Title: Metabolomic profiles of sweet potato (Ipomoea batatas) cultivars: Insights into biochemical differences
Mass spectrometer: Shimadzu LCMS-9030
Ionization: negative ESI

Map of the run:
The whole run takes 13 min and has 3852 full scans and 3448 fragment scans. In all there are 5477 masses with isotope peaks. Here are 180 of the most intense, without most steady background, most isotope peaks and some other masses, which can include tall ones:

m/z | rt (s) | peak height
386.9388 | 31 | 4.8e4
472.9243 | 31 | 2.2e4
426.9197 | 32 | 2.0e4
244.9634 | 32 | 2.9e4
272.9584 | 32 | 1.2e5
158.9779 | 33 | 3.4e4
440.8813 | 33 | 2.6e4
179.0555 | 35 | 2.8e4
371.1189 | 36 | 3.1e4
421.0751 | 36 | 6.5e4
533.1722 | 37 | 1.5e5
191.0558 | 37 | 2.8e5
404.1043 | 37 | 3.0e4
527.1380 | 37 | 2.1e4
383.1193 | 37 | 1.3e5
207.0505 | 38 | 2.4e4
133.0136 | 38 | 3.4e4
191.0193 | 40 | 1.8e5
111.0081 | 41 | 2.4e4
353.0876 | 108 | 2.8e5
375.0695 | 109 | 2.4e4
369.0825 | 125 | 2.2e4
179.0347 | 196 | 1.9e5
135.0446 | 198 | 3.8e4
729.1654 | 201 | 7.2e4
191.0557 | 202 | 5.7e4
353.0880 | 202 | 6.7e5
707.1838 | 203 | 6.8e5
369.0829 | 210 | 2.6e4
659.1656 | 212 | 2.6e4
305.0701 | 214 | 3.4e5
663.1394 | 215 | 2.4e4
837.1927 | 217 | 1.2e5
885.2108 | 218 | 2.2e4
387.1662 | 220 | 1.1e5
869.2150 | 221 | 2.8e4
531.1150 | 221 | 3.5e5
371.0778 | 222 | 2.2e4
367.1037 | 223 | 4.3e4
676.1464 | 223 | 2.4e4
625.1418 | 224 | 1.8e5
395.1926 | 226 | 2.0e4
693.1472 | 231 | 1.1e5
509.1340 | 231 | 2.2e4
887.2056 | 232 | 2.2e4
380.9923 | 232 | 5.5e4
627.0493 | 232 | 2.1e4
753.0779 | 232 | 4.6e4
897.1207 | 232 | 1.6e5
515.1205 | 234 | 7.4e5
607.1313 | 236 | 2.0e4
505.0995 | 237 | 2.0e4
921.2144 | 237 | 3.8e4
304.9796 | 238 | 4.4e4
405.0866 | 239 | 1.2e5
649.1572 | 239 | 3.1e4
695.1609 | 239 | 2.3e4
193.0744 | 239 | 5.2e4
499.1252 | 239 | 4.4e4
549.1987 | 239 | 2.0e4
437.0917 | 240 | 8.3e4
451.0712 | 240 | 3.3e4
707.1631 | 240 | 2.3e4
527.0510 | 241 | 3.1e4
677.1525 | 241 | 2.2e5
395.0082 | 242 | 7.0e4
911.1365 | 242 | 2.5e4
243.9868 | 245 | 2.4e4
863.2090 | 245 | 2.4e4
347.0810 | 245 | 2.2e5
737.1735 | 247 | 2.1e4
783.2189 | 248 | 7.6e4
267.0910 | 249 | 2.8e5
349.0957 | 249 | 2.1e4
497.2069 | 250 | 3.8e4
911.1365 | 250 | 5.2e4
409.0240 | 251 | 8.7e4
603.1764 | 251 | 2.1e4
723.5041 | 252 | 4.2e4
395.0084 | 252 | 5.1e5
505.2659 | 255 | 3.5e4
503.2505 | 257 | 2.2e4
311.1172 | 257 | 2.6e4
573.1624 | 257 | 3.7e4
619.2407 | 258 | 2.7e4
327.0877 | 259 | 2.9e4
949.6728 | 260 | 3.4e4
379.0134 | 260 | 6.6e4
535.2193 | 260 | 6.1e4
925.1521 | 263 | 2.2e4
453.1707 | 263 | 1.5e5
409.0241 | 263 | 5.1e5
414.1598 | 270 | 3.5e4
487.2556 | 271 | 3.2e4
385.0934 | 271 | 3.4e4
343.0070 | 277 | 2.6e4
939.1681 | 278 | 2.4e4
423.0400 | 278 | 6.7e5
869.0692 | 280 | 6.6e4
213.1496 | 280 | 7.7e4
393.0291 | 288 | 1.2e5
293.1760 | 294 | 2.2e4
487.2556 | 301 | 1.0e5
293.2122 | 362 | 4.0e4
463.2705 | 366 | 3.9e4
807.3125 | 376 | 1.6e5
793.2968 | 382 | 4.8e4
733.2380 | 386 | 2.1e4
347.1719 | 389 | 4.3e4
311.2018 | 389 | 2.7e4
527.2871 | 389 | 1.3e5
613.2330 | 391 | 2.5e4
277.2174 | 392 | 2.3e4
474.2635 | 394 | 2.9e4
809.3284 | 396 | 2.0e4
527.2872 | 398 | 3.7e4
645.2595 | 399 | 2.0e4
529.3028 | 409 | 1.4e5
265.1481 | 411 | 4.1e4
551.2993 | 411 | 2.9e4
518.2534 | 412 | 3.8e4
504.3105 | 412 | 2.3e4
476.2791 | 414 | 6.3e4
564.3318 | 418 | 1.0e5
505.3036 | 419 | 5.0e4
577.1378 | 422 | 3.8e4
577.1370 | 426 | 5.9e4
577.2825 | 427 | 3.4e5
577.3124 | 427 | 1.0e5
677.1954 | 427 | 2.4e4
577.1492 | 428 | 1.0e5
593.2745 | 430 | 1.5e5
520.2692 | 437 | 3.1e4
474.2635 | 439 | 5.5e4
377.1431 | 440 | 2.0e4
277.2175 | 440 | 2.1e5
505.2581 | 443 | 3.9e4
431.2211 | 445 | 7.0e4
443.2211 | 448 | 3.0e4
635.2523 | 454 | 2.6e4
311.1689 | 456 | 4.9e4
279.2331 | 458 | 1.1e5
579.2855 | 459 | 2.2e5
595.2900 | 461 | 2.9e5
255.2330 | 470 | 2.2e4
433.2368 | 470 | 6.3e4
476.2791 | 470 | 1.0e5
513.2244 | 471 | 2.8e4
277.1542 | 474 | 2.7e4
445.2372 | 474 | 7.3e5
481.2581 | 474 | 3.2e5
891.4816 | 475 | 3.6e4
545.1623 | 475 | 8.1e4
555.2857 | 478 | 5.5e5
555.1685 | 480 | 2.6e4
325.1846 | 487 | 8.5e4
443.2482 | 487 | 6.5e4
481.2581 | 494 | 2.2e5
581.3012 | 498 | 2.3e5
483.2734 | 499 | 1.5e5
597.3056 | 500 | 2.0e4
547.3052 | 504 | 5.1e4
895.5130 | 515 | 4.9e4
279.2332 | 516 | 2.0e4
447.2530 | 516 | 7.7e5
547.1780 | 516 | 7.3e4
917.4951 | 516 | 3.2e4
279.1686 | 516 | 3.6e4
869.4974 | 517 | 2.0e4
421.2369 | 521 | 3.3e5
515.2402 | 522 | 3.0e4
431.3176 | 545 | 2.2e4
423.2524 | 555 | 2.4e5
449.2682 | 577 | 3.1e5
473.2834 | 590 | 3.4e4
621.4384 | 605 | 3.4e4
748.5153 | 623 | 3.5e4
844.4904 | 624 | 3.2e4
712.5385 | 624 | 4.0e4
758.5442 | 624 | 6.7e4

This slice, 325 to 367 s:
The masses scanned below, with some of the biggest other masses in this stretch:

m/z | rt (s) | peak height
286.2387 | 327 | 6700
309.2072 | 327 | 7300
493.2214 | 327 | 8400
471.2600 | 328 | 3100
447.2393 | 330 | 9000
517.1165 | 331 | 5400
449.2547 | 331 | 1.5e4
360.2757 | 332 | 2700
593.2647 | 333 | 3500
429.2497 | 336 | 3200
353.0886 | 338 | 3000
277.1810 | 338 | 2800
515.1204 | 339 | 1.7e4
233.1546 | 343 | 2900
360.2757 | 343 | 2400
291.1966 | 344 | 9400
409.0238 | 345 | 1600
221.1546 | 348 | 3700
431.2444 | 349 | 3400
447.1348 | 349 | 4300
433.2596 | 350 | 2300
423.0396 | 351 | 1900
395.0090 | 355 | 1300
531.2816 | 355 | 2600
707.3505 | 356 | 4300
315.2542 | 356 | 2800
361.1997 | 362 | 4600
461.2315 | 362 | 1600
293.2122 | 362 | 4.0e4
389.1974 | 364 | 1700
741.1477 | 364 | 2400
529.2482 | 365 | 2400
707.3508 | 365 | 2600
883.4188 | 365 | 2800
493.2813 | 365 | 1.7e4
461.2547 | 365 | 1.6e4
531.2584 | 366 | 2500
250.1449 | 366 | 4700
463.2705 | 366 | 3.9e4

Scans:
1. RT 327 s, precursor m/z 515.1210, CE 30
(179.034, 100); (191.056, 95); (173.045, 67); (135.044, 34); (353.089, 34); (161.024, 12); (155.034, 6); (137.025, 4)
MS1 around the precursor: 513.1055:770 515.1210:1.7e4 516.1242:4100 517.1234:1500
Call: Diagnostic: 191.056 quinate, 179.034 caffeate. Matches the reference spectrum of 3,4-di-O-caffeoylquinic acid. Formula C25H24O12, ion [M-H]-, structure O=C(C=Cc1ccc(O)c(O)c1)OC1CC(O)(C(=O)O)CC(O)C1OC(=O)C=Cc1ccc(O)c(O)c1. The isomer Isochlorogenic acid A (O=C(C=Cc1ccc(O)c(O)c1)OC1CC(O)(C(=O)O)CC(OC(=O)C=Cc2ccc(O)c(O)c2)C1O) fits about as well. Belongs to Organic oxygen compounds > Organooxygen compounds.

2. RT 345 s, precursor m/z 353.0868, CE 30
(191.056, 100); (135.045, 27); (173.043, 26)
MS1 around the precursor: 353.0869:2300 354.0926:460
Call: Assigned ions: 191.056 C7H11O6-, 135.045 C8H7O2-. [M-H]- of C16H18O9, probably Chlorogenic Acid, O=C(C=Cc1ccc(O)c(O)c1)OC1CC(O)(C(=O)O)CC(O)C1O. (p = 0.87). Class: Organooxygen compounds.
Possible structures for C16H18O9 [M-H]- (probability):
  0.87 Chlorogenic Acid, O=C(C=Cc1ccc(O)c(O)c1)OC1CC(O)(C(=O)O)CC(O)C1O
  0.13 other

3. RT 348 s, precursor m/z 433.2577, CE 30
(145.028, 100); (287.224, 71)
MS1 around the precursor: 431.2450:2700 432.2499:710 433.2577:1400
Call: Composition C25H37O6-; not identified further. This scan alone may not settle the call. Some main peaks are unassigned, so the spectrum may be mixed.

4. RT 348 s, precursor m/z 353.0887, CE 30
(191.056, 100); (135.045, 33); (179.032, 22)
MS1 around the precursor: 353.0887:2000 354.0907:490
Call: Assigned product ions: 191.056 C7H11O6-, 135.045 C8H7O2-. Composition C16H17O9-; not identified further. May be an in-source fragment. (p = 1.00)

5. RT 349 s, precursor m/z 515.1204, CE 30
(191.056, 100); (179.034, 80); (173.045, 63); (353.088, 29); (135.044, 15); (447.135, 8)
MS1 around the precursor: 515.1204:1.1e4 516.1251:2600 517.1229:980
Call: Assigned ions: 353.088 C16H17O9-, 191.056 C7H11O6-, 179.034 C9H7O4-, 173.045 C7H9O5-. [M-H]- of C25H24O12, probably 3,4-di-O-caffeoylquinic acid, O=C(C=Cc1ccc(O)c(O)c1)OC1CC(O)(C(=O)O)CC(O)C1OC(=O)C=Cc1ccc(O)c(O)c1. (p = 0.70).
Possible structures for C25H24O12 [M-H]- (probability):
  0.70 3,4-di-O-caffeoylquinic acid, O=C(C=Cc1ccc(O)c(O)c1)OC1CC(O)(C(=O)O)CC(O)C1OC(=O)C=Cc1ccc(O)c(O)c1
  0.05 Isochlorogenic acid A, O=C(C=Cc1ccc(O)c(O)c1)OC1CC(O)(C(=O)O)CC(OC(=O)C=Cc2ccc(O)c(O)c2)C1O
  0.25 other

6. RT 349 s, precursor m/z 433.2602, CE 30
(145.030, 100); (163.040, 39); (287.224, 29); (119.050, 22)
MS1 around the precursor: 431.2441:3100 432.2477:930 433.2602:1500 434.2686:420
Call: Assigned product ions: 163.040 C9H7O3-, 145.030 C9H5O2-, 119.050 C8H7O-. Composition C25H37O6-; not identified further. (p = 1.00)

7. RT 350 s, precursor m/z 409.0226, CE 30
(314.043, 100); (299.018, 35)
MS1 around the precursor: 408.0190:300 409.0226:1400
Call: Ion C17H13O10S-, likely [M-H]- of C17H14O10S; structure open. (p = 0.99) Class: Flavonoids.

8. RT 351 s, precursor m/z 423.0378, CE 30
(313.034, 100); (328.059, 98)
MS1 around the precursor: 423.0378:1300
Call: Ion C18H15O10S-, likely [M-H]- of C18H16O10S; structure open. This scan alone may not settle the call. (p = 0.91).
Possible structures for C18H16O10S [M-H]- (probability):
  0.05 Mikanin 3-O-sulfate, COc1ccc(-c2oc3cc(OC)c(OC)c(O)c3c(=O)c2OS(=O)(=O)O)cc1
  0.04 Quercetin 7,3',4'-trimethyl ether 3-sulfate, COc1cc(O)c2c(=O)c(OS(=O)(=O)O)c(-c3ccc(OC)c(OC)c3)oc2c1
  0.03 COc1ccc(-c2oc3cc(OS(=O)(=O)O)c(OC)c(O)c3c(=O)c2OC)cc1 (in silico)
  0.88 other

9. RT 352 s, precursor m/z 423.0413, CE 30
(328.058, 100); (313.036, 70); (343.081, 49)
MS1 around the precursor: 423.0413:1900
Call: Ion C18H15O10S-, likely [M-H]- of C18H16O10S; structure open. (p = 0.98). Class: Flavonoids.
Possible structures for C18H16O10S [M-H]- (probability):
  0.06 Mikanin 3-O-sulfate, COc1ccc(-c2oc3cc(OC)c(OC)c(O)c3c(=O)c2OS(=O)(=O)O)cc1
  0.04 Quercetin 7,3',4'-trimethyl ether 3-sulfate, COc1cc(O)c2c(=O)c(OS(=O)(=O)O)c(-c3ccc(OC)c(OC)c3)oc2c1
  0.04 COc1ccc(-c2oc3cc(OS(=O)(=O)O)c(OC)c(O)c3c(=O)c2OC)cc1 (in silico)
  0.86 other

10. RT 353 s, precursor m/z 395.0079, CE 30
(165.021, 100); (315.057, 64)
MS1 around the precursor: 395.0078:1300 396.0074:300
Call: Composition C16H11O10S-; not identified further. This scan alone may not settle the call.

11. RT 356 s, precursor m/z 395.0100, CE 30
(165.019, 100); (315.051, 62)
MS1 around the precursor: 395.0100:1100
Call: Precursor loses SO3 to 315.051. Peaks explained: 315.051 C16H11O7-, 165.019 C8H5O4-. Ion C16H11O10S-, likely [M-H]- of C16H12O10S; structure open. (p = 0.99). Class: Flavonoids.
Possible structures for C16H12O10S [M-H]- (probability):
  0.11 COc1cc(O)c2c(=O)c(O)c(-c3ccc(O)c(OS(=O)(=O)O)c3)oc2c1 (in silico)
  0.07 Rhamnetin 3-O-sulfate, COc1cc(O)c2c(=O)c(OS(=O)(=O)O)c(-c3ccc(O)c(O)c3)oc2c1
  0.05 COc1cc(O)c2c(=O)c(O)c(-c3ccc(OS(=O)(=O)O)c(O)c3)oc2c1 (in silico)
  0.77 other

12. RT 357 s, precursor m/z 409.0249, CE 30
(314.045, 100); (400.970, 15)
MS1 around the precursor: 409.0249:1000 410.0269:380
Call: Composition C17H13O10S-; not identified further. This scan alone may not settle the call.

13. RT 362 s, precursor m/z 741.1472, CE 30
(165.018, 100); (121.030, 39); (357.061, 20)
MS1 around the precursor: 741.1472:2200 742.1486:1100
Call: Tentatively O=C(O)c1ccc(C(=O)OCCOC(=O)c2ccc(C(=O)OCCOC(=O)c3ccc(C(=O)OCCOC(=O)c4ccc(C(=O)O)cc4)cc3)cc2)cc1 (C38H30O16, [M-H]-). This scan alone may not settle the call. (p = 0.51).
Possible structures for C38H30O16 [M-H]- (probability):
  0.51 O=C(O)c1ccc(C(=O)OCCOC(=O)c2ccc(C(=O)OCCOC(=O)c3ccc(C(=O)OCCOC(=O)c4ccc(C(=O)O)cc4)cc3)cc2)cc1
  0.49 other

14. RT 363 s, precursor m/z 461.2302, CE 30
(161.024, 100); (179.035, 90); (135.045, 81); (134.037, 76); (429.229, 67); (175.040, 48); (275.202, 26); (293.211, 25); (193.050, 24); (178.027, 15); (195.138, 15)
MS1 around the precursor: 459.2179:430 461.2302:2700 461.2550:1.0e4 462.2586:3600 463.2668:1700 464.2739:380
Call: Candidate ion formulas, none certain: C22H38O8P-, score 0.46; C24H33N2O7-, score 0.22. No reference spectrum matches. The spectrum may be mixed.

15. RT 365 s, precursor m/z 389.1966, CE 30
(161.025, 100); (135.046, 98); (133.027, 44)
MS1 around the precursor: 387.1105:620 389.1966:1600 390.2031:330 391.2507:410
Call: Peaks explained: 161.025 C9H5O3-, 135.046 C8H7O2-. Composition C22H29O6-; not identified further. (p = 0.95)

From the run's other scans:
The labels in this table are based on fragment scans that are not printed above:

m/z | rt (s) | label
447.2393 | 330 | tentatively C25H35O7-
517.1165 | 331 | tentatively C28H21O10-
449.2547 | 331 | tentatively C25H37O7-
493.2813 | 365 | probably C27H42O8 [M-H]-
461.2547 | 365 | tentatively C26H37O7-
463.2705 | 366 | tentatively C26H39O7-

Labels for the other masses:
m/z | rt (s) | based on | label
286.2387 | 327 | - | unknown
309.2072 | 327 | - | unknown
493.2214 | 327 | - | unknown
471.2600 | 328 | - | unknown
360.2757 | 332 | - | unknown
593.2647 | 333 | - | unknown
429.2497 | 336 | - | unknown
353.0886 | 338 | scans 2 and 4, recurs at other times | likely Chlorogenic Acid, C16H18O9 [M-H]- (perhaps background, or a peak's tail)
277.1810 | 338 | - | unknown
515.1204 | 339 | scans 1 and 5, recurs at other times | putatively 3,4-di-O-caffeoylquinic acid or an isomer, C25H24O12 [M-H]- (perhaps background, or a peak's tail)
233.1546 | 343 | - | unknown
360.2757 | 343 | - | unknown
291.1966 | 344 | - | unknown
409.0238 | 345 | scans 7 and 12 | probably C17H14O10S [M-H]-
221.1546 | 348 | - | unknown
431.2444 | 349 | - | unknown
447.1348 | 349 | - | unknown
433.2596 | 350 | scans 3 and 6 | probably C25H37O6- (the spectrum may be mixed)
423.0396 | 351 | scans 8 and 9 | probably C18H16O10S [M-H]-
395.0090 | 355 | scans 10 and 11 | probably C16H12O10S [M-H]-
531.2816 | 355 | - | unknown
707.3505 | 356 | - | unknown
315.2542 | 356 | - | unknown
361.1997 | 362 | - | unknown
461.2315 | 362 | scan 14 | unknown
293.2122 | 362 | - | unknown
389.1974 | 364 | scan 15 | C22H29O6-
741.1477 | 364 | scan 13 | tentatively O=C(O)c1ccc(C(=O)OCCOC(=O)c2ccc(C(=O)OCCOC(=O)c3ccc(C(=O)OCCOC(=O)c4ccc(C(=O)O)cc4)cc3)cc2)cc1, C38H30O16 [M-H]-, usually a lab contaminant
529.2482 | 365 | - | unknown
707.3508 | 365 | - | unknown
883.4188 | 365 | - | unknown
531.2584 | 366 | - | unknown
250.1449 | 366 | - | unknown